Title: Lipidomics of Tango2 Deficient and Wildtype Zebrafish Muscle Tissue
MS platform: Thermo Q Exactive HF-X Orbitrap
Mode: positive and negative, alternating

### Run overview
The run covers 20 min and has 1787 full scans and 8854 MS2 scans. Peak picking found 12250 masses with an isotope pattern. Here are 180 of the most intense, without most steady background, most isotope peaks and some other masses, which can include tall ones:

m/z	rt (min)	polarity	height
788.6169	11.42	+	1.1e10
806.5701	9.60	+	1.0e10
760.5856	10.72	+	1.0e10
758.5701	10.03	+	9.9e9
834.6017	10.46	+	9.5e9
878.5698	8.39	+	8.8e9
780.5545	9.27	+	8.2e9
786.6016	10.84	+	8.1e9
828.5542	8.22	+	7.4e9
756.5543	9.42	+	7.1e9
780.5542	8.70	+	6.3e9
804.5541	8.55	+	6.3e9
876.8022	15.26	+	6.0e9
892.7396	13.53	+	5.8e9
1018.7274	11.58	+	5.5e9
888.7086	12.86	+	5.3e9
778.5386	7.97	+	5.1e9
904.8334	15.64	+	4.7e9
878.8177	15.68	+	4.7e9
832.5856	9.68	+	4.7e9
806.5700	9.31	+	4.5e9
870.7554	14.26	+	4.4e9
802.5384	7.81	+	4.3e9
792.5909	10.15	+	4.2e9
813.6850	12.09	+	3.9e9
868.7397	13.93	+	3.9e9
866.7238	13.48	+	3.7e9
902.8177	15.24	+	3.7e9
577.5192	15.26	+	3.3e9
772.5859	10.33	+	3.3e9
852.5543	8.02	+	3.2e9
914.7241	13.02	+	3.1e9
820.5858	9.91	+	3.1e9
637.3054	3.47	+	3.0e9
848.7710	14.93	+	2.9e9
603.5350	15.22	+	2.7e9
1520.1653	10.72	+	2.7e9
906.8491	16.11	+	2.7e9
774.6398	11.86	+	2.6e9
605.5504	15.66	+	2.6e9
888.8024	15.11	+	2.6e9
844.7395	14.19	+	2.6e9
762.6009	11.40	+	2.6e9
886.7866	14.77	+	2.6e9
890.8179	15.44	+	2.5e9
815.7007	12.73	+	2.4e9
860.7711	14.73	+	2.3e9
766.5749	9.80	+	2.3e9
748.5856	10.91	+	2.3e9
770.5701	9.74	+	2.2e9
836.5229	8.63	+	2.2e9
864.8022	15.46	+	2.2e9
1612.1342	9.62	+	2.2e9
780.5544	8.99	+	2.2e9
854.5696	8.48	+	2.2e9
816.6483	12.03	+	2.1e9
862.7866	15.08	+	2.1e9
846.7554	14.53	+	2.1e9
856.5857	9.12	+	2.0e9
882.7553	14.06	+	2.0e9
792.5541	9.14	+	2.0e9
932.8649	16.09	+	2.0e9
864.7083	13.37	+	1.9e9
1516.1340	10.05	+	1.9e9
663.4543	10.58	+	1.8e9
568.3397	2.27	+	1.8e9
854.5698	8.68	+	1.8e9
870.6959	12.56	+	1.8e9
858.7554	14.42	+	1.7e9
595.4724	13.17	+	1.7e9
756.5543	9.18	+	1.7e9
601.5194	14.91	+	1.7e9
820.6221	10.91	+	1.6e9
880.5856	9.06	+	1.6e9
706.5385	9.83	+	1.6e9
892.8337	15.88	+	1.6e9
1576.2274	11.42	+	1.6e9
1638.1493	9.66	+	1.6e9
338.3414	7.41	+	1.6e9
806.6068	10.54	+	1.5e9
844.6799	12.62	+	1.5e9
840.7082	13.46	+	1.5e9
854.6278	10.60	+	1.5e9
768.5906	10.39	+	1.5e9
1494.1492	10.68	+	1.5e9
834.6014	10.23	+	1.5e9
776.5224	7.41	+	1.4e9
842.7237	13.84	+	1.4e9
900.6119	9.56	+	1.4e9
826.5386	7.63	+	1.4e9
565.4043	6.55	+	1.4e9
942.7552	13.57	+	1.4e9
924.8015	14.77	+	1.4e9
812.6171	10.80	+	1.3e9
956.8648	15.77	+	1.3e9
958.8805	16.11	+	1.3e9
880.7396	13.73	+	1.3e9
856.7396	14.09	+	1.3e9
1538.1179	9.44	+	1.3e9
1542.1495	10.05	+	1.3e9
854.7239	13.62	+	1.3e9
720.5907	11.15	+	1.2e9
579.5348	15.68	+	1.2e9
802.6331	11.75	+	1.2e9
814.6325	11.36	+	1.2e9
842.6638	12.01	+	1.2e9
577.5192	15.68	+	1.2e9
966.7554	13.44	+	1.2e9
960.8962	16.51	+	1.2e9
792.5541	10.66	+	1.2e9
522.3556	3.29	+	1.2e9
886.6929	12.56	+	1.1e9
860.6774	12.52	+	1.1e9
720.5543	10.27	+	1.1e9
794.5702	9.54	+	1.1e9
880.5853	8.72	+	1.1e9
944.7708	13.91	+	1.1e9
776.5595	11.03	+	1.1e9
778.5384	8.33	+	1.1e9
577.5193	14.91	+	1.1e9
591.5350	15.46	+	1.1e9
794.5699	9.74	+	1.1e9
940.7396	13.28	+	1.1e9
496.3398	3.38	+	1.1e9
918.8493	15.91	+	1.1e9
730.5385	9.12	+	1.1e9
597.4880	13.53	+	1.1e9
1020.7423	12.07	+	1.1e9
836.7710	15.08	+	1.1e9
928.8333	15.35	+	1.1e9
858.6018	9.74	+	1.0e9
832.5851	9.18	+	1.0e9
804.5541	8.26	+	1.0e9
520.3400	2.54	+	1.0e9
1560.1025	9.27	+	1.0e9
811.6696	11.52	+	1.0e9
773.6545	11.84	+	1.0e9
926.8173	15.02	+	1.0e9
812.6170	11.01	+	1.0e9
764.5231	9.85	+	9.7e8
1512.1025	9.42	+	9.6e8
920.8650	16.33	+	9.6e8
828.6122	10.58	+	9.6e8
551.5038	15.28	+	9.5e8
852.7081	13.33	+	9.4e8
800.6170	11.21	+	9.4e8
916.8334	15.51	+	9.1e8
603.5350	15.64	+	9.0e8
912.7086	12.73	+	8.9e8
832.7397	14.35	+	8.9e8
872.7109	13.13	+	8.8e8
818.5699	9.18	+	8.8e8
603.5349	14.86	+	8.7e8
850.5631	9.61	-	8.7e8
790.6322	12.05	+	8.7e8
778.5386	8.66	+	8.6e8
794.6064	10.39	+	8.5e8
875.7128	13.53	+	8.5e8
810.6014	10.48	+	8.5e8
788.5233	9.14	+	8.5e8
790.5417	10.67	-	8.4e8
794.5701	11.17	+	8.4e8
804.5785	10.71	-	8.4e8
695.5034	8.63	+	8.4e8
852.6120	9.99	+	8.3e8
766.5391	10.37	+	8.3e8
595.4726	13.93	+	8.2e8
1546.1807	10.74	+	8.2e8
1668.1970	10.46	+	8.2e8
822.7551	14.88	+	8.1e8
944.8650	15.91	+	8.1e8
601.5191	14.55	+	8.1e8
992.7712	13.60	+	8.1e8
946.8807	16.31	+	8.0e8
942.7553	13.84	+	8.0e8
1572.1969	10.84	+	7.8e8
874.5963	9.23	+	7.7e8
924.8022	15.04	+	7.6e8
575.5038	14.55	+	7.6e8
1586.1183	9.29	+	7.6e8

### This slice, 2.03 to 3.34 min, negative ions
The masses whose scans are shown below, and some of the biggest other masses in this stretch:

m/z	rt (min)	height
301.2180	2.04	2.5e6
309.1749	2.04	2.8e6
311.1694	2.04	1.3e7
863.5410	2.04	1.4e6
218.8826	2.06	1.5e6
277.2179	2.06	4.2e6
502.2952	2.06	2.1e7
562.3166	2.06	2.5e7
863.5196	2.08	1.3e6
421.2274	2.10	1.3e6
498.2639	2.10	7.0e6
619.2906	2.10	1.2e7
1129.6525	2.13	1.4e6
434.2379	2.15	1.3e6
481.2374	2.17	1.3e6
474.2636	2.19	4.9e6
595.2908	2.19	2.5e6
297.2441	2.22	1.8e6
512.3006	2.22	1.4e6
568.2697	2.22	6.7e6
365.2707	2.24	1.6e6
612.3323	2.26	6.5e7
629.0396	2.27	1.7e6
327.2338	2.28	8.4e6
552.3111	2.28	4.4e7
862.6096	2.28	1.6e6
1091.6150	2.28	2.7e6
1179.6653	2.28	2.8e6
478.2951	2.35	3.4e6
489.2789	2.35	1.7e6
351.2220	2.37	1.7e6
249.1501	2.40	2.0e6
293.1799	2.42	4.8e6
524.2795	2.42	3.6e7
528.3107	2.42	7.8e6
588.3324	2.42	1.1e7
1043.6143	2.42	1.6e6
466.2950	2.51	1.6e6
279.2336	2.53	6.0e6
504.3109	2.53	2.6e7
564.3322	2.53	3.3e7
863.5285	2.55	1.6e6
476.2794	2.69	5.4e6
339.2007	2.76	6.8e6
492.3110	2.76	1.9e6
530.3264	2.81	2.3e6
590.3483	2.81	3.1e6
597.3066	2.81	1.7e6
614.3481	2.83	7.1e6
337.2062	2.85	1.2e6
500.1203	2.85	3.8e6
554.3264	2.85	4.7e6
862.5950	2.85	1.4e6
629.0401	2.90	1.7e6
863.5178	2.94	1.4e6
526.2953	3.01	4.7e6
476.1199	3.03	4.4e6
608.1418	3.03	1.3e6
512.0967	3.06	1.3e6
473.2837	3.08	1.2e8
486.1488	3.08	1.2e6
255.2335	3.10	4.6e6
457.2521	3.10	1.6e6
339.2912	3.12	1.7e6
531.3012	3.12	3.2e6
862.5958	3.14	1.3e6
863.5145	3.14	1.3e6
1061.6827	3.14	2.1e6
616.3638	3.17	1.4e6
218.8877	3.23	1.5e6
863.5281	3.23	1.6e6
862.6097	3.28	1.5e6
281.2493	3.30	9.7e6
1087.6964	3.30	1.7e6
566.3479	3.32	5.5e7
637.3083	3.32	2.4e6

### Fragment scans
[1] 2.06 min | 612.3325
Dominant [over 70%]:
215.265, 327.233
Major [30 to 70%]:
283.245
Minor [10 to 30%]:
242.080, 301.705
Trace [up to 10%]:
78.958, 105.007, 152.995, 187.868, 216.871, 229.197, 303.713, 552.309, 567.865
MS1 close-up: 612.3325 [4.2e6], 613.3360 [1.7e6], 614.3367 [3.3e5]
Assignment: LPC 22:6, C30H50NO7P, [M+HCOO]-; lysophosphatidylcholine by its class-specific fragments. The chain is known only by its carbons and double bonds.
Annotated peaks: 229.197 = C17H25- | 242.080 = C11H14O6-• | 283.245 = C21H31- | 327.233 = C22H31O2-

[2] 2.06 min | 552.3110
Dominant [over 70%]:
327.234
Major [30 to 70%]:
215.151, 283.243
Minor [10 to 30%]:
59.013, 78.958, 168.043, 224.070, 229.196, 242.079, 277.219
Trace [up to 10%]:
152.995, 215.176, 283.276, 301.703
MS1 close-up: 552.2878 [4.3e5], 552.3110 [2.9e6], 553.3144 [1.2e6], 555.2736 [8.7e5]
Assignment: Tentative composition C29H47NO7P-. Another ion of the same compound would help confirm this.
Annotated peaks: 168.043 = C8H8O4-• | 224.070 = C7H15NO5P- | 277.219 = C18H29O2- | 283.243 = C21H31- | 327.234 = C22H31O2-

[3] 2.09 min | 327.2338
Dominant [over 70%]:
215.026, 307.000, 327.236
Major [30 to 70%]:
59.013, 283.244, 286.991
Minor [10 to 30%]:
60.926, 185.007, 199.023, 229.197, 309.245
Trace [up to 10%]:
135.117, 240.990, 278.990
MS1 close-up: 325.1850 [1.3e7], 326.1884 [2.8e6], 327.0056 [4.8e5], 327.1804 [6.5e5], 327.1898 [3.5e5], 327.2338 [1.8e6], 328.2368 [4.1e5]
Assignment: Comes out with scan 1, whose fragments include this mass, so it may be a piece broken off in the ion source. From this scan alone: Composition C22H31O2-; not identified further. May be an in-source fragment.

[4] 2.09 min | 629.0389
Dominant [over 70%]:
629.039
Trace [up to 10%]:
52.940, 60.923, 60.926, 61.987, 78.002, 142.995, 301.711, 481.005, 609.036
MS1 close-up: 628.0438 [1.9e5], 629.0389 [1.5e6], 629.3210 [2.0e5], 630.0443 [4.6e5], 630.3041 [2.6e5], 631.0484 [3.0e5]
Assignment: Reads as inorganic or metal-containing ion.

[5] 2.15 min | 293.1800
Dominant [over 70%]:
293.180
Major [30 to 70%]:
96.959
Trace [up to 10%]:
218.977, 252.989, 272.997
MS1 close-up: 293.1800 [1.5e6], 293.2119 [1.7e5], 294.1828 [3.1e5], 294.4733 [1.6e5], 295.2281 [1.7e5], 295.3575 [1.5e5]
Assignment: C14H29O4S-; most likely C14H30O4S as [M-H]-. No structure assigned.

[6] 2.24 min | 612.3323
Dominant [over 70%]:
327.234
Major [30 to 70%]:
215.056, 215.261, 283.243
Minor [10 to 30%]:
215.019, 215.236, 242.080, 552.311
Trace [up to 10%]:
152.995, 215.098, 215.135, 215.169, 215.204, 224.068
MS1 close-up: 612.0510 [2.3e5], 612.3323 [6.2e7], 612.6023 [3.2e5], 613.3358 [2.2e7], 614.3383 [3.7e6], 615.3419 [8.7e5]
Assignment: Lipid: LPC 22:6 (C30H50NO7P, [M+HCOO]-).
Annotated peaks: 215.056 = C9H11O6- | 242.080 = C11H14O6-• | 327.234 = C22H31O2- | 552.311 = C29H47NO7P-

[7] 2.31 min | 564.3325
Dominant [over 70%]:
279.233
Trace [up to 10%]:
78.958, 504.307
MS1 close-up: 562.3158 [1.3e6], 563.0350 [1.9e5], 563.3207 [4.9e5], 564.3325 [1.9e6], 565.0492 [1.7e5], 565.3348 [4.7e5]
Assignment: C27H51NO9P-; most likely C26H50NO7P as [M+HCOO]-. No structure assigned. Class: Glycerophospholipids.
Annotated peaks: 279.233 = C18H31O2-

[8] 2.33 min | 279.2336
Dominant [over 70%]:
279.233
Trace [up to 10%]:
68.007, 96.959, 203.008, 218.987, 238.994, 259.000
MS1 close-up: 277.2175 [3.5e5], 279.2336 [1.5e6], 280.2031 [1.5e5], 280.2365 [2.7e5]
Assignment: Comes out with scan 7, whose fragments include this mass, so it may be a piece broken off in the ion source. Without that clue: Tentative composition C18H31O2-.

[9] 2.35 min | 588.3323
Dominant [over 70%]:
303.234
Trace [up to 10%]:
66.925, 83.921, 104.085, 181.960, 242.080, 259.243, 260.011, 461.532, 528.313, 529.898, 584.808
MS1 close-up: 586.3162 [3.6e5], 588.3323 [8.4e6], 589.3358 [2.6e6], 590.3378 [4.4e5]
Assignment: LPC 20:4, C28H50NO7P, [M+HCOO]-; lysophosphatidylcholine by its class-specific fragments.
Annotated peaks: 303.234 = C20H31O2- | 528.313 = C27H47NO7P-

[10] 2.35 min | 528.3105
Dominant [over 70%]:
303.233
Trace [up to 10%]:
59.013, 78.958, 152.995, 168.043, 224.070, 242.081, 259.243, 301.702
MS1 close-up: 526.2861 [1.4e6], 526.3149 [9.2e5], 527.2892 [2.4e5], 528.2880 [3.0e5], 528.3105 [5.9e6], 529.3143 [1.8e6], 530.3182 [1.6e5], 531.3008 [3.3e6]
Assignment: C27H47NO7P-; most likely C27H48NO7P as [M-H]-. No structure assigned. Class: Glycerophospholipids.
Annotated peaks: 224.070 = C7H15NO5P- | 242.081 = C7H17NO6P- | 303.233 = C20H31O2-

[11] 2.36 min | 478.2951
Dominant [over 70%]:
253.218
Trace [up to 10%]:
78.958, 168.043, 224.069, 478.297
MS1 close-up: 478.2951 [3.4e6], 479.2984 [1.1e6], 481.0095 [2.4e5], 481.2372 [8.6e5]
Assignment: C23H45NO7P-; most likely C23H46NO7P as [M-H]-. No structure assigned. Class: Glycerophospholipids.
Annotated peaks: 253.218 = C16H29O2- | 478.297 = precursor
Chance of each structure for C23H46NO7P [M-H]-: CCCCCCC=CCCCCCCCC(=O)OCC(O)COP(=O)(O)OCCN(C)C (in silico), p=0.15 | none of these, p=0.85

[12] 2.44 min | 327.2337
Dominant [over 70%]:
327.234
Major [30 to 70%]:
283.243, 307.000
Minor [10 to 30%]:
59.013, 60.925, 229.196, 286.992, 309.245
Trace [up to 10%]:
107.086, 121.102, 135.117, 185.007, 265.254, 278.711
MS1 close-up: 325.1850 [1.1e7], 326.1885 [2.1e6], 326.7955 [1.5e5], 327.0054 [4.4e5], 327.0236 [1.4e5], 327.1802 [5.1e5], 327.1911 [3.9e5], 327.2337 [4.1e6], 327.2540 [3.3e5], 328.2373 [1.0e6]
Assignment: This mass peaks at the same time as that of scan 1, whose fragments include this mass, so it may be a piece broken off in the ion source. From this scan alone: Composition C22H31O2-; not identified further. May be an in-source fragment.

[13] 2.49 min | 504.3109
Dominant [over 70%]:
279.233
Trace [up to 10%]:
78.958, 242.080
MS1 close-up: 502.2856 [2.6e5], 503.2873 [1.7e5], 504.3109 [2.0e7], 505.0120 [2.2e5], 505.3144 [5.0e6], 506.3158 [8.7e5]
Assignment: C25H47NO7P-; most likely C25H48NO7P as [M-H]-. No structure assigned. Class: Glycerophospholipids.
Annotated peaks: 279.233 = C18H31O2-
Chance of each structure for C25H48NO7P [M-H]-: CCCCCC=CCC=CCCCCCCCC(=O)OCC(O)COP(=O)(O)OCCN(C)C (in silico), p=0.13 | CCCCCC=CCC=CCCCCCCCC(=O)OC(CO)COP(=O)(O)OCCN(C)C, p=0.13 | none of these, p=0.74

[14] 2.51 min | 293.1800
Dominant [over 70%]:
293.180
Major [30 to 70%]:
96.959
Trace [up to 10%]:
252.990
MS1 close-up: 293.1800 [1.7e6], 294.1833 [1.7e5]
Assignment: C14H29O4S-; most likely C14H30O4S as [M-H]-. No structure assigned.

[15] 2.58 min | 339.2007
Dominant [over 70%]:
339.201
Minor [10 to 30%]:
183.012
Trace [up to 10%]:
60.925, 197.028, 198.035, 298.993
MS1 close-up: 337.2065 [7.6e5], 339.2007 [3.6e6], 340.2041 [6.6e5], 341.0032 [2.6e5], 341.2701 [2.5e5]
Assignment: C19H31O3S-; most likely C19H32O3S as [M-H]-. No structure assigned.

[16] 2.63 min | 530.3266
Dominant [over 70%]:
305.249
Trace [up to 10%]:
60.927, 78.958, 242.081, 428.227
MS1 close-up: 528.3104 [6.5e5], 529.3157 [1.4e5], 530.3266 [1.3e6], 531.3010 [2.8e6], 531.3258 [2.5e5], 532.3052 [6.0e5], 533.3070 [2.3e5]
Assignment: C27H49NO7P-; most likely C27H50NO7P as [M-H]-. No structure assigned. Class: Glycerophospholipids.
Annotated peaks: 305.249 = C20H33O2-
Chance of each structure for C27H50NO7P [M-H]-: CCCCCCCCC=CCC=CCC=CCCCC(=O)OCC(O)COP(=O)(O)OCCN(C)C (in silico), p=0.12 | none of these, p=0.88

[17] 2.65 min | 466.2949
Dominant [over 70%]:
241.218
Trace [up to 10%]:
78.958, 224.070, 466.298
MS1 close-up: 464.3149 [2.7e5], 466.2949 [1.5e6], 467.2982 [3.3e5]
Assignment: C22H45NO7P-; most likely C22H46NO7P as [M-H]-. No structure assigned. Class: Glycerophospholipids.
Annotated peaks: 224.070 = C7H15NO5P- | 241.218 = C15H29O2- | 466.298 = precursor
Chance of each structure for C22H46NO7P [M-H]-: CCCCCCCCCCCCCCC(=O)OCC(O)COP(=O)(O)OCCN(C)C (in silico), p=0.14 | CC(C)CCCCCCCCCC(C)C(=O)OCC(O)COP(=O)(O)OCCN(C)C, p=0.04 | none of these, p=0.82

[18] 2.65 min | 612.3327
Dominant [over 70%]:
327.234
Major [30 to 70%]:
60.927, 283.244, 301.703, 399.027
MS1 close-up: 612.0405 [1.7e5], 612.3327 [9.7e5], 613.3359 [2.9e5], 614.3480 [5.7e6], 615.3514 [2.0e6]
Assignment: Tentative composition C31H51NO9P-. This scan alone may not settle the call.

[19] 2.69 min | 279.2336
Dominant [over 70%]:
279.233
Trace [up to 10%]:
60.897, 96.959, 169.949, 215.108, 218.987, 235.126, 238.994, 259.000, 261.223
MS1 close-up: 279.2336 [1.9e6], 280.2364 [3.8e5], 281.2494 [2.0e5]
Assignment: This mass peaks at the same time as that of scan 7, which has this ion among its fragments, so it may be a piece formed before the scan. Going by this scan only: Tentative composition C18H31O2-. May be an in-source fragment.

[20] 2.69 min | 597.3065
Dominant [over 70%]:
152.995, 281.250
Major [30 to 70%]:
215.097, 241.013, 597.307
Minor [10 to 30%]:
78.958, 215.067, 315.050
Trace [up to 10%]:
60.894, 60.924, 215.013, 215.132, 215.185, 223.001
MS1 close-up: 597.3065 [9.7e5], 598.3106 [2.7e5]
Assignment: lysophosphatidylinositol; LPI 18:1; C27H51O12P; [M-H]-. The chain is known only by its carbons and double bonds.
Annotated peaks: 215.013 = C8H8O5P- | 241.013 = C6H10O8P- | 281.250 = C18H33O2- | 315.050 = C9H16O10P- | 597.307 = precursor

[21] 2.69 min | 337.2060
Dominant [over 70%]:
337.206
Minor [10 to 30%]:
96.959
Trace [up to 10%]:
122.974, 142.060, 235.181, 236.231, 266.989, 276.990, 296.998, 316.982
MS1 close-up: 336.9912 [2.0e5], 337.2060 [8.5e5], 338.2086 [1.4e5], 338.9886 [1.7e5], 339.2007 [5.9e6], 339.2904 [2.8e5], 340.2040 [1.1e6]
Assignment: Composition C16H33O5S-; not identified further.

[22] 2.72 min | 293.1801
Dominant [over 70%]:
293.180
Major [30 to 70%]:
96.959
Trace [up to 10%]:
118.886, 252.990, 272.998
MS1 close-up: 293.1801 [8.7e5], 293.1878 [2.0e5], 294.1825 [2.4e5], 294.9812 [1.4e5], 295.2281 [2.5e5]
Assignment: C14H29O4S-; most likely C14H30O4S as [M-H]-. No structure assigned.

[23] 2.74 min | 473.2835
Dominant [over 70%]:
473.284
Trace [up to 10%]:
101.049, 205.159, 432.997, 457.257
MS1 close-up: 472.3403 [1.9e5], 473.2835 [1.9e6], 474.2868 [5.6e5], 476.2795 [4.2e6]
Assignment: Tentative composition C28H42O4P-. This scan alone may not settle the call.

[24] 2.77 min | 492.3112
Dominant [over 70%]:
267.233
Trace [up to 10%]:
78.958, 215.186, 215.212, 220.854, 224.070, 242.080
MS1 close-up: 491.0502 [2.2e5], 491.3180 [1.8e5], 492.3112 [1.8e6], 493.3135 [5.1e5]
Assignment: C24H47NO7P-; most likely C24H48NO7P as [M-H]-. No structure assigned. Class: Glycerophospholipids.
Annotated peaks: 267.233 = C17H31O2-
Chance of each structure for C24H48NO7P [M-H]-: CCCCCCCC=CCCCCCCCC(=O)OCC(O)COP(=O)(O)OCCN(C)C (in silico), p=0.10 | CCCCCCC1CC1CCCCCCCC(=O)OCC(O)COP(=O)(O)OCCN(C)C (in silico), p=0.05 | none of these, p=0.85

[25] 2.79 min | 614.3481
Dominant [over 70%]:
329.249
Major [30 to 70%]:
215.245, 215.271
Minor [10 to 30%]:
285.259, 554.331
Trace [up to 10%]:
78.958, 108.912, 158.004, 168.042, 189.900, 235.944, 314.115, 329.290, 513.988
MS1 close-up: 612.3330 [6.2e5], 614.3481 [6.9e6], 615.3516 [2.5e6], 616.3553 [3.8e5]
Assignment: LPC 22:5, C30H52NO7P, [M+HCOO]-; lysophosphatidylcholine by its class-specific fragments. Double-bond position and branching are not determined.
Annotated peaks: 329.249 = C22H33O2-

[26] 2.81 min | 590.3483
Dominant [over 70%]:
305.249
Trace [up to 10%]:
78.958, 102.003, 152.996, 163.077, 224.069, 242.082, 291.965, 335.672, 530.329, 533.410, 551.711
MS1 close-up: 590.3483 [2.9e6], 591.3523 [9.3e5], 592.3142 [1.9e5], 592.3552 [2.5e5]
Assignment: [M+HCOO]- of LPC 20:3, C28H52NO7P (rule-based lipid annotation).
Annotated peaks: 152.996 = C3H6O5P- | 305.249 = C20H33O2- | 530.329 = C27H49NO7P-

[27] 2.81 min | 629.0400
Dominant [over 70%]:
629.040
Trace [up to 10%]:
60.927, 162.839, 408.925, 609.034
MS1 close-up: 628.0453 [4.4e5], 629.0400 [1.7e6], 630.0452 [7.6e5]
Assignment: Reads as inorganic or metal-containing ion.

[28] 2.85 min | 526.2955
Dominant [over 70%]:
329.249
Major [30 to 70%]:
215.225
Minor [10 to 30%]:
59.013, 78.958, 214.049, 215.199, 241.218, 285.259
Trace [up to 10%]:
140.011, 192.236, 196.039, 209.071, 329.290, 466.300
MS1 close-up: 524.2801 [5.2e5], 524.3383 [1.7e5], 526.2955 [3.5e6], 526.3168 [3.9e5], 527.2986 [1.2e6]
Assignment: [M-H]- of LPE 22:5, C27H46NO7P (rule-based lipid annotation).
Annotated peaks: 196.039 = C5H11NO5P- | 241.218 = C15H29O2- | 285.259 = C21H33- | 329.249 = C22H33O2-

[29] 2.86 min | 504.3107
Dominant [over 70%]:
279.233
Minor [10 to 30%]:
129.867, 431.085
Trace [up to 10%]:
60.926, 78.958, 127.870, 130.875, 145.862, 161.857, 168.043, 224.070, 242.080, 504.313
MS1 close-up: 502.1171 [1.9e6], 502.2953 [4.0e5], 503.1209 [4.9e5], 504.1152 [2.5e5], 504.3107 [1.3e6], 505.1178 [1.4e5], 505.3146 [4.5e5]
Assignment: Tentative composition C25H47NO7P-. Another ion of the same compound would help confirm this.
Annotated peaks: 224.070 = C7H15NO5P- | 279.233 = C18H31O2- | 504.313 = precursor

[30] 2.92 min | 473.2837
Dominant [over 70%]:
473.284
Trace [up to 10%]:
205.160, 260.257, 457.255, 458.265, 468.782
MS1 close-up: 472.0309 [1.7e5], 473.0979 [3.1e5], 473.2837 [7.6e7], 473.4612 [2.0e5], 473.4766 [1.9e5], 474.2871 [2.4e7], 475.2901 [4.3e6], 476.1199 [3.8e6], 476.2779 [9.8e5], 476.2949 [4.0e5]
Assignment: C28H42O4P-; most likely C28H43O4P as [M-H]-. No structure assigned. This scan alone may not settle the call.
Annotated peaks: 205.160 = C14H21O- | 457.255 = C27H38O4P- | 473.284 = precursor
Chance of each structure for C28H43O4P [M-H]-: bis(3,5-ditert-butyl-4-hydroxyphenyl)phosphinic acid, CC(C)(C)c1cc(P(=O)(O)c2cc(C(C)(C)C)c(O)c(C(C)(C)C)c2)cc(C(C)(C)C)c1O, p=0.09 | bis(2,4-ditert-butylphenyl) hydrogen phosphate, CC(C)(C)c1ccc(OP(=O)(O)Oc2ccc(C(C)(C)C)cc2C(C)(C)C)c(C(C)(C)C)c1, p=0.06 | bis(3,5-ditert-butylphenyl) hydrogen phosphate, CC(C)(C)c1cc(OP(=O)(O)Oc2cc(C(C)(C)C)cc(C(C)(C)C)c2)cc(C(C)(C)C)c1, p=0.03 | none of these, p=0.82

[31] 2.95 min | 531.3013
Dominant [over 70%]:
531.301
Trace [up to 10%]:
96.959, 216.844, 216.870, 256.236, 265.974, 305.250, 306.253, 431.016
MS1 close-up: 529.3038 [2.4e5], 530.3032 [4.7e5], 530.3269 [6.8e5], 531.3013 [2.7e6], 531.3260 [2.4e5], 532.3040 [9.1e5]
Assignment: Tentative composition C27H47O8S-. This scan alone may not settle the call.

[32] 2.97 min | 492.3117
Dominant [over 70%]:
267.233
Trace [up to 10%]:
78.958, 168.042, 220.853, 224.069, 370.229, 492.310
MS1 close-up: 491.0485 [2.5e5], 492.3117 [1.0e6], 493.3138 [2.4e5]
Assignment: C24H47NO7P-; most likely C24H48NO7P as [M-H]-. No structure assigned. Class: Glycerophospholipids.
Annotated peaks: 267.233 = C17H31O2- | 492.310 = precursor
Chance of each structure for C24H48NO7P [M-H]-: CCCCCCCC=CCCCCCCCC(=O)OCC(O)COP(=O)(O)OCCN(C)C (in silico), p=0.10 | CCCCCCC1CC1CCCCCCCC(=O)OCC(O)COP(=O)(O)OCCN(C)C (in silico), p=0.05 | none of these, p=0.85

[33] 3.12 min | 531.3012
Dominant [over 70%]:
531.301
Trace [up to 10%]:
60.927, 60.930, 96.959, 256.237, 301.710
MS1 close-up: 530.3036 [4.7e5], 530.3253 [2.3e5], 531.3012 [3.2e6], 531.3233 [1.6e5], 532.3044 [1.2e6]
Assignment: C27H47O8S-; most likely C27H48O8S as [M-H]-. No structure assigned.

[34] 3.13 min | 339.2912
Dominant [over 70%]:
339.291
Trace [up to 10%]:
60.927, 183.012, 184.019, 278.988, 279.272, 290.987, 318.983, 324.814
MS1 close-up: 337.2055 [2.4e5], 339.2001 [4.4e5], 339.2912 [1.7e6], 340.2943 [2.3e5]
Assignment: Tentative composition C21H39O3-. This scan alone may not settle the call.

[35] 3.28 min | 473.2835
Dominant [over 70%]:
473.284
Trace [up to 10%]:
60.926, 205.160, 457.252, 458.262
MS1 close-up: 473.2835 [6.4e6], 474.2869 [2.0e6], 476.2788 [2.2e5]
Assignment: Tentative composition C28H42O4P-. This scan alone may not settle the call.
Annotated peaks: 205.160 = C14H21O- | 457.252 = C27H38O4P- | 458.262 = C27H39O4P-• | 473.284 = precursor
Chance of each structure for C28H43O4P [M-H]-: CC(C)(C)CC(C)(C)c1ccc(OP(=O)(O)Oc2ccc(C(C)(C)CC(C)(C)C)cc2)cc1, p=0.28 | bis(2,4-ditert-butylphenyl) hydrogen phosphate, CC(C)(C)c1ccc(OP(=O)(O)Oc2ccc(C(C)(C)C)cc2C(C)(C)C)c(C(C)(C)C)c1, p=0.06 | bis(4-octylphenyl) hydrogen phosphate, CCCCCCCCc1ccc(OP(=O)(O)Oc2ccc(CCCCCCCC)cc2)cc1, p=0.05 | bis(2,3-dibutylphenyl) hydrogen phosphate, CCCCc1cccc(OP(=O)(O)Oc2cccc(CCCC)c2CCCC)c1CCCC, p=0.04 | bis(2,6-dibutylphenyl) hydrogen phosphate, CCCCc1cccc(CCCC)c1OP(=O)(O)Oc1c(CCCC)cccc1CCCC, p=0.03 | none of these, p=0.54

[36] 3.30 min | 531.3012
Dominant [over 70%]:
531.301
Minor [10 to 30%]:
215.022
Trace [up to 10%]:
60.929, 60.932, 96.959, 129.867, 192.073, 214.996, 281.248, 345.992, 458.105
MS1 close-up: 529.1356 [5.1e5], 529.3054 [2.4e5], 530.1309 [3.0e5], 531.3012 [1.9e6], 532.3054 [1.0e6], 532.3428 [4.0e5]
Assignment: Tentative composition C27H47O8S-.

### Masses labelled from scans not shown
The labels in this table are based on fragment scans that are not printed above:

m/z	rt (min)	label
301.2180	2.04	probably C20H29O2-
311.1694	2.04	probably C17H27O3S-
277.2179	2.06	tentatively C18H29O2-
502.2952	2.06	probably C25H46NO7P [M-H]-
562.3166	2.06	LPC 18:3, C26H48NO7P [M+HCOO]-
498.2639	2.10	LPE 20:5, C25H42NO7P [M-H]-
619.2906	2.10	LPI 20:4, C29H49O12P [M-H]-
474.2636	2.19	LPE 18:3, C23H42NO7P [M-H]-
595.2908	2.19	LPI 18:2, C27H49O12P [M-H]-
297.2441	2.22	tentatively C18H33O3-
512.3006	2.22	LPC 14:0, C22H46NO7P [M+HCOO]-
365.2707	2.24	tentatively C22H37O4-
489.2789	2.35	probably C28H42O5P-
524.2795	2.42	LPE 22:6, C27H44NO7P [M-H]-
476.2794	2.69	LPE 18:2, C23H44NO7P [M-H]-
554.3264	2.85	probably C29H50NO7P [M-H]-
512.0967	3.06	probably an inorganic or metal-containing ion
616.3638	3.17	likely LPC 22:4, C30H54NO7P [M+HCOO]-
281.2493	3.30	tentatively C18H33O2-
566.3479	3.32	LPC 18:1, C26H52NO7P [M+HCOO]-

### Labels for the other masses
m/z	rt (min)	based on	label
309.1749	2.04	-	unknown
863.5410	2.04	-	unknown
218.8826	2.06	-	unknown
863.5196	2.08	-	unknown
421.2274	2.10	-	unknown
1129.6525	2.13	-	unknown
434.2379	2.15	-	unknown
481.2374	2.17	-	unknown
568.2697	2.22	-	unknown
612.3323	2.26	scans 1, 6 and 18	LPC 22:6, C30H50NO7P [M+HCOO]-
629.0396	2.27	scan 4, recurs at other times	probably an inorganic or metal-containing ion (perhaps background, or a peak's tail)
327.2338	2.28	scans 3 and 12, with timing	C22H31O2-, probably an in-source fragment of the molecule that gives 612.3323 (LPC 22:6)
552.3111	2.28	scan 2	tentatively C29H47NO7P-
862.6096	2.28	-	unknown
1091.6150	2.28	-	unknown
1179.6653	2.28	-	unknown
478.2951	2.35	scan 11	probably C23H46NO7P [M-H]-
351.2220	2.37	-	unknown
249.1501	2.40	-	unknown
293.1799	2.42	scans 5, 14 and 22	probably C14H30O4S [M-H]-
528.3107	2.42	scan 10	probably C27H48NO7P [M-H]-
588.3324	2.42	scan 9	LPC 20:4, C28H50NO7P [M+HCOO]-
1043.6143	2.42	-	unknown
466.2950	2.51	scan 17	probably C22H46NO7P [M-H]-
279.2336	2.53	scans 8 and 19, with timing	C18H31O2-, probably an in-source fragment of the molecule that gives 564.3322 (C26H50NO7P)
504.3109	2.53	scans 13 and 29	probably C25H48NO7P [M-H]-
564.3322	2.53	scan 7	probably C26H50NO7P [M+HCOO]-
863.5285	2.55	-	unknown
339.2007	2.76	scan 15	probably C19H32O3S [M-H]-
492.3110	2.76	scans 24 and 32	probably C24H48NO7P [M-H]-
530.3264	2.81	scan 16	probably C27H50NO7P [M-H]-
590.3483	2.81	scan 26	LPC 20:3, C28H52NO7P [M+HCOO]-
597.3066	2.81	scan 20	LPI 18:1, C27H51O12P [M-H]-
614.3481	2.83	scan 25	LPC 22:5, C30H52NO7P [M+HCOO]-
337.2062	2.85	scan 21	probably C16H33O5S-
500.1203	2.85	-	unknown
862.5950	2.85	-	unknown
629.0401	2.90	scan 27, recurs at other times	probably an inorganic or metal-containing ion (perhaps background, or a peak's tail)
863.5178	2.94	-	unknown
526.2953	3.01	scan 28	LPE 22:5, C27H46NO7P [M-H]-
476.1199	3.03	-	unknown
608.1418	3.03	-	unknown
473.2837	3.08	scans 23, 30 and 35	probably C28H43O4P [M-H]-
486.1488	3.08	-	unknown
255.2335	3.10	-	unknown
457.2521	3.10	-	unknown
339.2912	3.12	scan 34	tentatively C21H39O3-
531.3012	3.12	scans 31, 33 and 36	probably C27H48O8S [M-H]-
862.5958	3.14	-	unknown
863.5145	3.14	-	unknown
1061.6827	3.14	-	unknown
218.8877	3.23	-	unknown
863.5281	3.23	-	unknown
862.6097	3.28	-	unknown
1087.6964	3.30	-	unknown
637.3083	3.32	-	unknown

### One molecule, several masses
- At 2.26 min, 2 masses probably come from one molecule, LPC 22:6 (C30H50NO7P): 612.3323 [M+HCOO]- and 327.2338 fragment.
- At 2.53 min, 2 masses probably come from one molecule, C26H50NO7P: 564.3322 [M+HCOO]- and 279.2336 fragment.